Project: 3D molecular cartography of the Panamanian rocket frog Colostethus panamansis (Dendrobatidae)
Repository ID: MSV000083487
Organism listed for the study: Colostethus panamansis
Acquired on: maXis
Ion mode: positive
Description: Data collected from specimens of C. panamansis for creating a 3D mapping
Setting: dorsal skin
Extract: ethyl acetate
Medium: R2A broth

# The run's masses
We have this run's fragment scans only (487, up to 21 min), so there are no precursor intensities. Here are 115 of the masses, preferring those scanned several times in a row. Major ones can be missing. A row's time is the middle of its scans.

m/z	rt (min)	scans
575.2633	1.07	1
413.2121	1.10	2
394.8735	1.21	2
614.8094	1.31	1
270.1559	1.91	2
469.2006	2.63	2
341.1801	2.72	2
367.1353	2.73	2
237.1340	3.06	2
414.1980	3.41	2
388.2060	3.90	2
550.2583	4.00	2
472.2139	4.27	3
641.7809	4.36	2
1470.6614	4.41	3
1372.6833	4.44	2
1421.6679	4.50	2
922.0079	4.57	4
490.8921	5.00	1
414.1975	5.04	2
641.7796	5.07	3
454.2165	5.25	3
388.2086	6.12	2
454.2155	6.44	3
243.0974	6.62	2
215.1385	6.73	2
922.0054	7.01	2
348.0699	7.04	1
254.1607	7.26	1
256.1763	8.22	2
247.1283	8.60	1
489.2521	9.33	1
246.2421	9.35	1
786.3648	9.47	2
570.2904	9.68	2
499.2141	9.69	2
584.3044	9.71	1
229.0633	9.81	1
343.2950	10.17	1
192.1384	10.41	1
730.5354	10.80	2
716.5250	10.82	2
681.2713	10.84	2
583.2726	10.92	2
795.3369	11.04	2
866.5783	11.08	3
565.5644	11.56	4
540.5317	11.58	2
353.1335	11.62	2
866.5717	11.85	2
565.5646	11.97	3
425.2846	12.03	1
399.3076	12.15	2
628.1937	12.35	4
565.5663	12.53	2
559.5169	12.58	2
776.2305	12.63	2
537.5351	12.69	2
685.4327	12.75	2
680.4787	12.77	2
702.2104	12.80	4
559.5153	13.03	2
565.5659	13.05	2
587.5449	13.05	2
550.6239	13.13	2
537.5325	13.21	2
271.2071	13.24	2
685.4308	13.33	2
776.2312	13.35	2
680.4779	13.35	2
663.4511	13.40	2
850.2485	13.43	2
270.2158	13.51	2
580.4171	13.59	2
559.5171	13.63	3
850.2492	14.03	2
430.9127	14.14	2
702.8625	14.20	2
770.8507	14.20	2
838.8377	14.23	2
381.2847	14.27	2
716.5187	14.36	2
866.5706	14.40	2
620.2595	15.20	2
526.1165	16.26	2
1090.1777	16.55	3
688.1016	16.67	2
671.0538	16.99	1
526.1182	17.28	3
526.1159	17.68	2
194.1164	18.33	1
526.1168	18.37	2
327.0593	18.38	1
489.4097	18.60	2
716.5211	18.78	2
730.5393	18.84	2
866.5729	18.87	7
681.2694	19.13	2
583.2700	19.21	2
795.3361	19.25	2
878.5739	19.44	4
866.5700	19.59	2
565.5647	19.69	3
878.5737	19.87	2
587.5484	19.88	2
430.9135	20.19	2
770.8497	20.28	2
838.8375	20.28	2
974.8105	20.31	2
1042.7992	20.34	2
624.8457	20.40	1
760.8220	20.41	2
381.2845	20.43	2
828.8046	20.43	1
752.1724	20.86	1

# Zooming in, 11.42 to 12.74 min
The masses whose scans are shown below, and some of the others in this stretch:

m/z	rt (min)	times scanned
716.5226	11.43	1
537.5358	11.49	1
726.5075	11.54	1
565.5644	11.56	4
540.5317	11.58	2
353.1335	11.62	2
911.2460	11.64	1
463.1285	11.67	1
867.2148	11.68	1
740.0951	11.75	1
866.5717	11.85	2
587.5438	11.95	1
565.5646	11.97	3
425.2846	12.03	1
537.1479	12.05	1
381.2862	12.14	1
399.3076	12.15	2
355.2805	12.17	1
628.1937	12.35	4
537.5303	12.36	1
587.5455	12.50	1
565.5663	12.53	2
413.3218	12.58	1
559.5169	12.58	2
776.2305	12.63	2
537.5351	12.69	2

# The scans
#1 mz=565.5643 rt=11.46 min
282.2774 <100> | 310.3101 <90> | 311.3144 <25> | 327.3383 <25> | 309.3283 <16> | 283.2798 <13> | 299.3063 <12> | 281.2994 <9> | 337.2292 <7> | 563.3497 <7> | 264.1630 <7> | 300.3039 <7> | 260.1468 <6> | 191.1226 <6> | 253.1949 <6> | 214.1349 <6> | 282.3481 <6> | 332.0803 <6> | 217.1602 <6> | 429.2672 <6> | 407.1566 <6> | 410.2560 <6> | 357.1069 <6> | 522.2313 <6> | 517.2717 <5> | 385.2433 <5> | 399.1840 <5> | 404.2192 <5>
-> Tentatively N-[2-(hexadecanoylamino)ethyl]octadecanamide, CCCCCCCCCCCCCCCCCC(=O)NCCNC(=O)CCCCCCCCCCCCCCC or a related isomer (C36H72N2O2, [M+H]+). (p = 0.52). Likely class: Fatty Acyls.
Peaks: m/z 327.3383 C20H43N2O+; m/z 310.3101 C20H40NO+; m/z 309.3283 C20H41N2+; m/z 299.3063 C18H39N2O+; m/z 282.2774 C18H36NO+; m/z 217.1602 C15H21O+
Structure candidates for C36H72N2O2 [M+H]+, most likely first: N-[2-(hexadecanoylamino)ethyl]octadecanamide, CCCCCCCCCCCCCCCCCC(=O)NCCNC(=O)CCCCCCCCCCCCCCC 0.47; other 0.53

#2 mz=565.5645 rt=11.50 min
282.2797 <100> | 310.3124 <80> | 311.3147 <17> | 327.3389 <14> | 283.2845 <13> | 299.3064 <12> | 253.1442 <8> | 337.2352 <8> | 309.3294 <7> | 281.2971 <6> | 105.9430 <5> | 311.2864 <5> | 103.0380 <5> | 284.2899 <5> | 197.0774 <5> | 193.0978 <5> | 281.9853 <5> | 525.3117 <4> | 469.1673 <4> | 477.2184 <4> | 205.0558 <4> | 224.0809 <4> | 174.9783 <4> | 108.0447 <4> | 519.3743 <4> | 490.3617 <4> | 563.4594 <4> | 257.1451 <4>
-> Tentatively N-[2-(hexadecanoylamino)ethyl]octadecanamide, CCCCCCCCCCCCCCCCCC(=O)NCCNC(=O)CCCCCCCCCCCCCCC or a related isomer (C36H72N2O2, [M+H]+). (p = 0.52). Likely class: Fatty Acyls.
Peaks: m/z 327.3389 C20H43N2O+; m/z 310.3124 C20H40NO+; m/z 309.3294 C20H41N2+; m/z 299.3064 C18H39N2O+; m/z 282.2797 C18H36NO+; m/z 281.2971 C18H37N2+; m/z 108.0447 C6H6NO+
Structure candidates for C36H72N2O2 [M+H]+, most likely first: N-[2-(hexadecanoylamino)ethyl]octadecanamide, CCCCCCCCCCCCCCCCCC(=O)NCCNC(=O)CCCCCCCCCCCCCCC 0.47; other 0.53

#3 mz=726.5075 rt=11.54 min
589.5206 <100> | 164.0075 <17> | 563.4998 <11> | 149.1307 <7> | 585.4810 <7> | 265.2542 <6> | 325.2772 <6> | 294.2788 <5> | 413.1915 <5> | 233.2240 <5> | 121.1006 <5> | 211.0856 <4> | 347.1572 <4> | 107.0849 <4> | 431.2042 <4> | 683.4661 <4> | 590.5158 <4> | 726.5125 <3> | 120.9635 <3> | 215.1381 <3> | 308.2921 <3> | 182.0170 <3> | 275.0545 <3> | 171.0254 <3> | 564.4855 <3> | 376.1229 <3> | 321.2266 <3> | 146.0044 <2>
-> Tentative composition C40H73NO8P+. (p = 0.79). Likely class: Glycerophospholipids.
Peaks: m/z 726.5125 C40H73NO8P+ (precursor); m/z 589.5206 C38H69O4+ (C2H4NO4P lost); m/z 294.2788 C19H36NO+; m/z 265.2542 C18H33O+; m/z 233.2240 C17H29+; m/z 149.1307 C11H17+; m/z 121.1006 C9H13+

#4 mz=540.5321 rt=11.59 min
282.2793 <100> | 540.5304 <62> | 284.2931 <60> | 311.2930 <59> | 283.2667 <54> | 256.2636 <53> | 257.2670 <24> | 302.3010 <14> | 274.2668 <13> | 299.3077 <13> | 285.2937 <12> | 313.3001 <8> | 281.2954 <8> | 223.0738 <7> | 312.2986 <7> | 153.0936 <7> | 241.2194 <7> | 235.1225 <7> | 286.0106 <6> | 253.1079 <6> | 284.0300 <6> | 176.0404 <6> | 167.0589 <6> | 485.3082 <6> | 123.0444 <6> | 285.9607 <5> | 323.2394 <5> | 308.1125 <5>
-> The ion is C34H70NO3+. (p = 0.99).
Peaks: m/z 540.5304 C34H70NO3+ (precursor); m/z 311.2930 C20H39O2+; m/z 284.2931 C18H38NO+; m/z 282.2793 C18H36NO+; m/z 256.2636 C16H34NO+

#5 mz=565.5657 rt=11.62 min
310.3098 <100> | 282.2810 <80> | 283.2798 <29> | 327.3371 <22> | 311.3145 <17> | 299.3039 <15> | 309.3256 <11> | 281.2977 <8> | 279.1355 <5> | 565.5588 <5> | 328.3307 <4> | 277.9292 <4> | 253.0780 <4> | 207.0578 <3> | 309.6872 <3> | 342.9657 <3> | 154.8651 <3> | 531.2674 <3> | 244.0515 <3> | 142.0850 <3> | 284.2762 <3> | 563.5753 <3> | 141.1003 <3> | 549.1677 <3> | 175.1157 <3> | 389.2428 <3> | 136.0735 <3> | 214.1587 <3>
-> Tentative composition C36H73N2O2+. (p = 0.58).
Peaks: m/z 327.3371 C20H43N2O+; m/z 310.3098 C20H40NO+; m/z 309.3256 C20H41N2+; m/z 299.3039 C18H39N2O+; m/z 282.2810 C18H36NO+; m/z 281.2977 C18H37N2+
Structure candidates for C36H72N2O2 [M+H]+, most likely first: N-[2-(hexadecanoylamino)ethyl]octadecanamide, CCCCCCCCCCCCCCCCCC(=O)NCCNC(=O)CCCCCCCCCCCCCCC 0.20; N-[4-(hexadecanoylamino)butyl]hexadecanamide, CCCCCCCCCCCCCCCC(=O)NCCCCNC(=O)CCCCCCCCCCCCCCC 0.07; other 0.73

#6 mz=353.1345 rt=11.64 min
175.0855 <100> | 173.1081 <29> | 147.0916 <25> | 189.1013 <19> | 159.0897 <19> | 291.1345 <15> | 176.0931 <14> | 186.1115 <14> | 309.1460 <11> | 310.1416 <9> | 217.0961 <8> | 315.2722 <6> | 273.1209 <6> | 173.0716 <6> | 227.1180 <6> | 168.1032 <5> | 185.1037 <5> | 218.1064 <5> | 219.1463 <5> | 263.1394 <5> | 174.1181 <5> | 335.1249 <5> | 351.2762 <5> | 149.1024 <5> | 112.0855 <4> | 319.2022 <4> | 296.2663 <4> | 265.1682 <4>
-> Ion C16H21N2O7+, likely [M+H]+ of C16H20N2O7; structure open. (p = 0.75).
Peaks: m/z 335.1249 C16H19N2O6+ (H2O lost); m/z 309.1460 C15H21N2O5+ (CO2 lost); m/z 291.1345 C15H19N2O4+ (CH2O3 lost); m/z 263.1394 C14H19N2O3+ (C2H2O4 lost); m/z 227.1180 C14H15N2O+ (C2H6O6 lost); m/z 217.0961 C12H13N2O2+ (C4H8O5 lost); m/z 189.1013 C11H13N2O+ (C5H8O6 lost); m/z 186.1115 C9H16NO3+ (C7H5NO4 lost); m/z 176.0931 C7H14NO4+ (C9H7NO3 lost); m/z 175.0855 C10H11N2O+ (C6H10O6 lost); m/z 173.1081 C11H13N2+ (C5H8O7 lost); m/z 173.0716 C10H9N2O+ (C6H12O6 lost); m/z 168.1032 C9H14NO2+ (C7H7NO5 lost); m/z 147.0916 C9H11N2+
Structure candidates for C16H20N2O7 [M+H]+, most likely first: Cc1cc2nc(C(=O)O)c(=O)n(CC(O)C(O)C(O)CO)c2cc1C 0.38; O=C(O)CCC(=O)OCC1Cc2nc3c(nc2CO1)CC(CO)OC3 (in silico) 0.03; other 0.59

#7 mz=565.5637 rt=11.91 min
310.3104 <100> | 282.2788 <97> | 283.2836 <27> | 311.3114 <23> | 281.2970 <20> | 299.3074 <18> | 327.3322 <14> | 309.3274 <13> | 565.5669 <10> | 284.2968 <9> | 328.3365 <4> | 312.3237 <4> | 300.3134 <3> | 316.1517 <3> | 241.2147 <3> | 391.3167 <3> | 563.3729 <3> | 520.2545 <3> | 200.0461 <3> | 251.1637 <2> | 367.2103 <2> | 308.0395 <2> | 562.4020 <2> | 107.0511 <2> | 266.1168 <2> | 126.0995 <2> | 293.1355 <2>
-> Ion C36H73N2O2+, likely [M+H]+ of C36H72N2O2; structure open. (p = 0.97).
Peaks: m/z 565.5669 C36H73N2O2+ (precursor); m/z 310.3104 C20H40NO+; m/z 309.3274 C20H41N2+; m/z 299.3074 C18H39N2O+; m/z 284.2968 C18H38NO+; m/z 282.2788 C18H36NO+; m/z 281.2970 C18H37N2+
Structure candidates for C36H72N2O2 [M+H]+, most likely first: N-[2-(hexadecanoylamino)ethyl]octadecanamide, CCCCCCCCCCCCCCCCCC(=O)NCCNC(=O)CCCCCCCCCCCCCCC 0.56; other 0.44

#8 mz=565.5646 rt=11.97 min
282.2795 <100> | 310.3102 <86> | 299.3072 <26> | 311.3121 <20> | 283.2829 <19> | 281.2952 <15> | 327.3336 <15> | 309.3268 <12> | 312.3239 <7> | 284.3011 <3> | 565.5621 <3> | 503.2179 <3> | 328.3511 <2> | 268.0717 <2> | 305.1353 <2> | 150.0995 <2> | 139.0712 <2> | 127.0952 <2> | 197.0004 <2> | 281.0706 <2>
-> Ion C36H73N2O2+, likely [M+H]+ of C36H72N2O2; structure open. (p = 0.98).
Peaks: m/z 565.5621 C36H73N2O2+ (precursor); m/z 327.3336 C20H43N2O+; m/z 312.3239 C20H42NO+; m/z 310.3102 C20H40NO+; m/z 309.3268 C20H41N2+; m/z 299.3072 C18H39N2O+; m/z 282.2795 C18H36NO+; m/z 281.2952 C18H37N2+
Structure candidates for C36H72N2O2 [M+H]+, most likely first: N-[2-(hexadecanoylamino)ethyl]octadecanamide, CCCCCCCCCCCCCCCCCC(=O)NCCNC(=O)CCCCCCCCCCCCCCC 0.56; other 0.44

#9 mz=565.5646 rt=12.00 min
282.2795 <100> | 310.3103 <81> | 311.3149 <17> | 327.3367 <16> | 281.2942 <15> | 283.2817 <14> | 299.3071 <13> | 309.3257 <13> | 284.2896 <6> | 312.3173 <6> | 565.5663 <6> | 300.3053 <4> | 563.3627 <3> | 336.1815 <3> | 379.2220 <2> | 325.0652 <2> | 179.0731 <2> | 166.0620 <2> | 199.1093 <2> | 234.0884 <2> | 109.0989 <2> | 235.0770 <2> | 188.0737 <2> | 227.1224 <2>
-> Ion C36H73N2O2+, likely [M+H]+ of C36H72N2O2; structure open. (p = 0.97).
Peaks: m/z 565.5663 C36H73N2O2+ (precursor); m/z 327.3367 C20H43N2O+; m/z 310.3103 C20H40NO+; m/z 309.3257 C20H41N2+; m/z 299.3071 C18H39N2O+; m/z 282.2795 C18H36NO+; m/z 281.2942 C18H37N2+
Structure candidates for C36H72N2O2 [M+H]+, most likely first: N-[2-(hexadecanoylamino)ethyl]octadecanamide, CCCCCCCCCCCCCCCCCC(=O)NCCNC(=O)CCCCCCCCCCCCCCC 0.56; other 0.44

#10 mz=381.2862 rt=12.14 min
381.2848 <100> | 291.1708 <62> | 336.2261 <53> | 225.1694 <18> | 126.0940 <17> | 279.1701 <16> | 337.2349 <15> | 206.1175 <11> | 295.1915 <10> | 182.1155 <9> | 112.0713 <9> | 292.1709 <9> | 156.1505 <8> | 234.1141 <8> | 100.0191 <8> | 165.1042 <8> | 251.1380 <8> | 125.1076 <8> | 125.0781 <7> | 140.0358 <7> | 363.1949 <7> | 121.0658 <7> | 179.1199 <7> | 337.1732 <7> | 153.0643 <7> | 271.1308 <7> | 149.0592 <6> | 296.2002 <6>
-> Ion C20H37N4O3+, likely [M+H]+ of C20H36N4O3; structure open. This scan alone may not settle the call. (p = 0.78).
Peaks: m/z 381.2848 C20H37N4O3+ (precursor); m/z 336.2261 C18H30N3O3+ (C2H7N lost); m/z 279.1701 C15H23N2O3+ (C5H14N2 lost); m/z 251.1380 C13H19N2O3+ (C7H18N2 lost); m/z 225.1694 C11H21N4O+ (C9H16O2 lost); m/z 206.1175 C12H16NO2+ (C8H21N3O lost); m/z 179.1199 C10H15N2O+; m/z 165.1042 C9H13N2O+; m/z 156.1505 C8H18N3+; m/z 153.0643 C7H9N2O2+; m/z 149.0592 C9H9O2+; m/z 140.0358 C6H6NO3+; m/z 125.1076 C7H13N2+; m/z 121.0658 C8H9O+

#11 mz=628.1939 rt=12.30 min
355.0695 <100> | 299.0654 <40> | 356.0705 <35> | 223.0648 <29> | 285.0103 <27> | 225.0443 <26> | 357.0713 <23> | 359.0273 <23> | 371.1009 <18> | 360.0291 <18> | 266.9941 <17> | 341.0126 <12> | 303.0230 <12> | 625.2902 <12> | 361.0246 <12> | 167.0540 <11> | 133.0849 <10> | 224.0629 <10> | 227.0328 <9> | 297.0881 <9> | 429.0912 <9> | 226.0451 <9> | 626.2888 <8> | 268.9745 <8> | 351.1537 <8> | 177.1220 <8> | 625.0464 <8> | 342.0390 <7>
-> Likely siloxane background ion. (p = 0.95)

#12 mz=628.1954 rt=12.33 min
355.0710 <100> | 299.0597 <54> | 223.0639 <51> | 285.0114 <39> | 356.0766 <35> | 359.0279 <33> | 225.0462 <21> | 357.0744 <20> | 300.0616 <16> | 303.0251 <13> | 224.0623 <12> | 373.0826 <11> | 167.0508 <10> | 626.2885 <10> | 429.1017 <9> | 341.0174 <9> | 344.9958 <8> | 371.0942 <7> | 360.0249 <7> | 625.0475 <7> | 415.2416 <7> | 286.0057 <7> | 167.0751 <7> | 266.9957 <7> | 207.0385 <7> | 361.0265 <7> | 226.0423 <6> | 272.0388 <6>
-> Likely siloxane background ion. (p = 0.95)

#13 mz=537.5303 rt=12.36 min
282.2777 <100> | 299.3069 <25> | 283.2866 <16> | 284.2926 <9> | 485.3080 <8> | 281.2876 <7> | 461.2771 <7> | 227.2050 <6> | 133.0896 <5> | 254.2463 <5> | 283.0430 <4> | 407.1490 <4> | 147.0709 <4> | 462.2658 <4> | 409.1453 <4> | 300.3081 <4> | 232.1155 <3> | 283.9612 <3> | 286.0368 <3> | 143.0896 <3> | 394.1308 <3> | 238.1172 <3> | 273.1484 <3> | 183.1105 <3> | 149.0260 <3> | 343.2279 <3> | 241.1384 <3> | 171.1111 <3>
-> Tentatively N-[2-(hexadecanoylamino)ethyl]hexadecanamide, CCCCCCCCCCCCCCCC(=O)NCCNC(=O)CCCCCCCCCCCCCCC or a related isomer (C34H68N2O2, [M+H]+). (p = 0.59). Likely class: Fatty Acyls. This scan alone may not settle the call.
Peaks: m/z 299.3069 C18H39N2O+; m/z 284.2926 C18H38NO+; m/z 282.2777 C18H36NO+; m/z 254.2463 C16H32NO+

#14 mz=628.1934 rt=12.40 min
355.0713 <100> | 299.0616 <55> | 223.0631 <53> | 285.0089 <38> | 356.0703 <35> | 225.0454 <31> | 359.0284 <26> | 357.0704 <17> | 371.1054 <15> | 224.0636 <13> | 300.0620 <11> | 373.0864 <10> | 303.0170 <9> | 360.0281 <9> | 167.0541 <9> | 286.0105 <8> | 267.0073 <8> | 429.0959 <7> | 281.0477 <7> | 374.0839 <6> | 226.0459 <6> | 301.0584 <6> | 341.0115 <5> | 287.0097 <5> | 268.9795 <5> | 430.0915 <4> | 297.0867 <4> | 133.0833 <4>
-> Likely siloxane background ion. (p = 0.95)

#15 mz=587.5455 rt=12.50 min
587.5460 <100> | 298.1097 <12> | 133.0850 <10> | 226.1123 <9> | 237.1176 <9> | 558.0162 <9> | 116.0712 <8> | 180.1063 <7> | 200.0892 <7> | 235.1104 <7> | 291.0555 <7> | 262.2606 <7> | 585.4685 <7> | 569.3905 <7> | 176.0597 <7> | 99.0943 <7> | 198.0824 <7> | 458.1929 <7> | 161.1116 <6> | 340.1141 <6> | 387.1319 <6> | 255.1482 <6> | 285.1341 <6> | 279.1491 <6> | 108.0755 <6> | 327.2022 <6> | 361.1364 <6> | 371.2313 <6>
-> The ion is C36H72N2NaO2+. This ion alone may not settle the call.

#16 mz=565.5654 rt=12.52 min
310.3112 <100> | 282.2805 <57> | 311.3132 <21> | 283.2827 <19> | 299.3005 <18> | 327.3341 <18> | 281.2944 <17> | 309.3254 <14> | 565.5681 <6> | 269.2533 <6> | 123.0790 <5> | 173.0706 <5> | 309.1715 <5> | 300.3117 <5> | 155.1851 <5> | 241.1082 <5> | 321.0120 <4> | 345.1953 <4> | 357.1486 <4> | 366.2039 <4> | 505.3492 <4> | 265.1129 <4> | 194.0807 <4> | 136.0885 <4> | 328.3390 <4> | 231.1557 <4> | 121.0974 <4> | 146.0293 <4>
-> Tentatively N-[2-(hexadecanoylamino)ethyl]octadecanamide, CCCCCCCCCCCCCCCCCC(=O)NCCNC(=O)CCCCCCCCCCCCCCC or a related isomer (C36H72N2O2, [M+H]+). (p = 0.52). Likely class: Fatty Acyls.
Peaks: m/z 565.5681 C36H73N2O2+ (precursor); m/z 327.3341 C20H43N2O+; m/z 310.3112 C20H40NO+; m/z 309.3254 C20H41N2+; m/z 282.2805 C18H36NO+; m/z 281.2944 C18H37N2+; m/z 123.0790 C8H11O+
Structure candidates for C36H72N2O2 [M+H]+, most likely first: N-[2-(hexadecanoylamino)ethyl]octadecanamide, CCCCCCCCCCCCCCCCCC(=O)NCCNC(=O)CCCCCCCCCCCCCCC 0.48; other 0.52

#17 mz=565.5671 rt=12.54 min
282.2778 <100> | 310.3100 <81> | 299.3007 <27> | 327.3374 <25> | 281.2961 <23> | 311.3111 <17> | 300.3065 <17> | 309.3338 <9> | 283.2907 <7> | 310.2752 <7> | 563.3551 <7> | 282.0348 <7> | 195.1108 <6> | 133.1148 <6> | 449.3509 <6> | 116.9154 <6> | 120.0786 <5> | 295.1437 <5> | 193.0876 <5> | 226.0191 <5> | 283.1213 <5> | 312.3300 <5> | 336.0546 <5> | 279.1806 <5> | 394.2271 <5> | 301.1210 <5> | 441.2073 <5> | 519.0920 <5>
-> Tentatively N-[2-(hexadecanoylamino)ethyl]octadecanamide, CCCCCCCCCCCCCCCCCC(=O)NCCNC(=O)CCCCCCCCCCCCCCC or a related isomer (C36H72N2O2, [M+H]+). (p = 0.52). Likely class: Fatty Acyls.
Peaks: m/z 327.3374 C20H43N2O+; m/z 310.3100 C20H40NO+; m/z 310.2752 C19H36NO2+; m/z 282.2778 C18H36NO+; m/z 281.2961 C18H37N2+
Structure candidates for C36H72N2O2 [M+H]+, most likely first: N-[2-(hexadecanoylamino)ethyl]octadecanamide, CCCCCCCCCCCCCCCCCC(=O)NCCNC(=O)CCCCCCCCCCCCCCC 0.46; other 0.54

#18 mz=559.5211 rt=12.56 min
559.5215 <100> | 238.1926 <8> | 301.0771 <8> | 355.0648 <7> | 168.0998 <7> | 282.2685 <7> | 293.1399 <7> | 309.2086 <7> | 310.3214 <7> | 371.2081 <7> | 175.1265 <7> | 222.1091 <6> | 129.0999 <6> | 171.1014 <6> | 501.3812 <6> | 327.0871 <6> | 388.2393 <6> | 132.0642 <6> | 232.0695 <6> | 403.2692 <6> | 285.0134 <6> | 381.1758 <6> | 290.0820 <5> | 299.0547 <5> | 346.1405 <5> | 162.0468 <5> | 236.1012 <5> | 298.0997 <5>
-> Tentative composition C34H68N2NaO2+. This ion alone may not settle the call.

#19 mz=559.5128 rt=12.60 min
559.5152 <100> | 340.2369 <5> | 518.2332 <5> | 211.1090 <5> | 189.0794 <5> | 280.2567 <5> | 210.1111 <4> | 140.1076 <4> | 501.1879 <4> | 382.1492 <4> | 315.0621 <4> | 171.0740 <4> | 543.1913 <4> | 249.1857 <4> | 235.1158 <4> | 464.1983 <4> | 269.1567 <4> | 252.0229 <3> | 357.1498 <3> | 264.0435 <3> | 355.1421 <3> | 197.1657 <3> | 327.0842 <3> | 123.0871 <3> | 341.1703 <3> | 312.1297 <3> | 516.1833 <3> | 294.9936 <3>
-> The ion is C34H68N2NaO2+. This ion alone may not settle the call.

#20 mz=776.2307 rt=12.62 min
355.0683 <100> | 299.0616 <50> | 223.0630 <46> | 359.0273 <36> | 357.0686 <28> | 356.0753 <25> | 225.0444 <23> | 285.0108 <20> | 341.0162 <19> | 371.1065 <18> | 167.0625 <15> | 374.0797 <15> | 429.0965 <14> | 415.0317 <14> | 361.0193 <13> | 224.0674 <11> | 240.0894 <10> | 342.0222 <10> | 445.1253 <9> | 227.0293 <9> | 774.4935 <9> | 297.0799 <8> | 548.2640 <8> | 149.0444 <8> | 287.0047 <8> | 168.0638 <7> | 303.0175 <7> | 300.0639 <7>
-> Likely siloxane background ion. (p = 0.95)

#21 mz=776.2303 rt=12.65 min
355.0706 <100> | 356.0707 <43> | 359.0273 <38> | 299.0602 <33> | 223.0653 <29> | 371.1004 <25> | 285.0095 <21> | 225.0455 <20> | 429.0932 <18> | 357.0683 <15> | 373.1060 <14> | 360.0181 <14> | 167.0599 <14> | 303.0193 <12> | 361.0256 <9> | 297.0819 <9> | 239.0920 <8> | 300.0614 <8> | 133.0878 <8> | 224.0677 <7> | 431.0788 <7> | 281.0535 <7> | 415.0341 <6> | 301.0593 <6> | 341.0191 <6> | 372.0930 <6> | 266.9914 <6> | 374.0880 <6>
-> Likely siloxane background ion. (p = 0.95)

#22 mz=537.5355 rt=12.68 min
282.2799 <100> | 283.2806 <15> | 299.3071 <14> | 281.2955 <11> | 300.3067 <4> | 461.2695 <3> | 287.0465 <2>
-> Tentatively N-[2-(hexadecanoylamino)ethyl]hexadecanamide, CCCCCCCCCCCCCCCC(=O)NCCNC(=O)CCCCCCCCCCCCCCC or a related isomer (C34H68N2O2, [M+H]+). (p = 0.66). Likely class: Fatty Acyls.
Peaks: m/z 299.3071 C18H39N2O+; m/z 282.2799 C18H36NO+; m/z 281.2955 C18H37N2+

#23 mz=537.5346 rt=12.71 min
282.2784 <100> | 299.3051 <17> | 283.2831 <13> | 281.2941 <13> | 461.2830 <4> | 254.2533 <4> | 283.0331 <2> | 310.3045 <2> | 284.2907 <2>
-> Tentatively N-[2-(hexadecanoylamino)ethyl]hexadecanamide, CCCCCCCCCCCCCCCC(=O)NCCNC(=O)CCCCCCCCCCCCCCC or a related isomer (C34H68N2O2, [M+H]+). (p = 0.66). Likely class: Fatty Acyls.
Peaks: m/z 299.3051 C18H39N2O+; m/z 282.2784 C18H36NO+; m/z 281.2941 C18H37N2+

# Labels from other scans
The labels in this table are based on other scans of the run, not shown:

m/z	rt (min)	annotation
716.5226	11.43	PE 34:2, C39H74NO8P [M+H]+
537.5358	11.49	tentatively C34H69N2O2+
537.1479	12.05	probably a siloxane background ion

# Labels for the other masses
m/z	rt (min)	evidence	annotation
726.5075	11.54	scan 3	tentatively C40H73NO8P+
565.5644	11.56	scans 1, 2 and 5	tentatively N-[2-(hexadecanoylamino)ethyl]octadecanamide or an isomer, C36H72N2O2 [M+H]+, usually a lab contaminant
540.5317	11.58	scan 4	C34H70NO3+
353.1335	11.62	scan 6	probably C16H20N2O7 [M+H]+
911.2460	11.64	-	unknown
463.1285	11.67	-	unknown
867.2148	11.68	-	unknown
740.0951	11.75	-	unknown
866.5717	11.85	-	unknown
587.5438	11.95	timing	probably [M+Na]+ of the molecule that gives 565.5646 (C36H72N2O2)
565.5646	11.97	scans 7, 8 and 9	probably C36H72N2O2 [M+H]+
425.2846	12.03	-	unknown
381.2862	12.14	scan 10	probably C20H36N4O3 [M+H]+
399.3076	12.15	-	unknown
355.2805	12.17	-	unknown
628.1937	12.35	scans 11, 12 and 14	probably a siloxane background ion
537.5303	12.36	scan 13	tentatively N-[2-(hexadecanoylamino)ethyl]hexadecanamide or an isomer, C34H68N2O2 [M+H]+, usually a lab contaminant
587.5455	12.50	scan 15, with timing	probably [M+Na]+ of the molecule that gives 565.5663 (tentatively N-[2-(hexadecanoylamino)ethyl]octadecanamide or an isomer), usually a lab contaminant
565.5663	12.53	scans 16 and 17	tentatively N-[2-(hexadecanoylamino)ethyl]octadecanamide or an isomer, C36H72N2O2 [M+H]+, usually a lab contaminant
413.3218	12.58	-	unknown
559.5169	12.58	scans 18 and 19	tentatively C34H68N2NaO2+
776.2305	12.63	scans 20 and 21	probably a siloxane background ion
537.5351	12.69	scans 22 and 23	tentatively N-[2-(hexadecanoylamino)ethyl]hexadecanamide or an isomer, C34H68N2O2 [M+H]+, usually a lab contaminant

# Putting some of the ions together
- At 11.97 min, 2 masses probably come from one molecule, C36H72N2O2: 565.5646 [M+H]+ and 587.5438 [M+Na]+.
- At 12.53 min, 2 masses probably come from one molecule, tentatively N-[2-(hexadecanoylamino)ethyl]octadecanamide or an isomer (C36H72N2O2), usually a lab contaminant: 565.5663 [M+H]+ and 587.5455 [M+Na]+.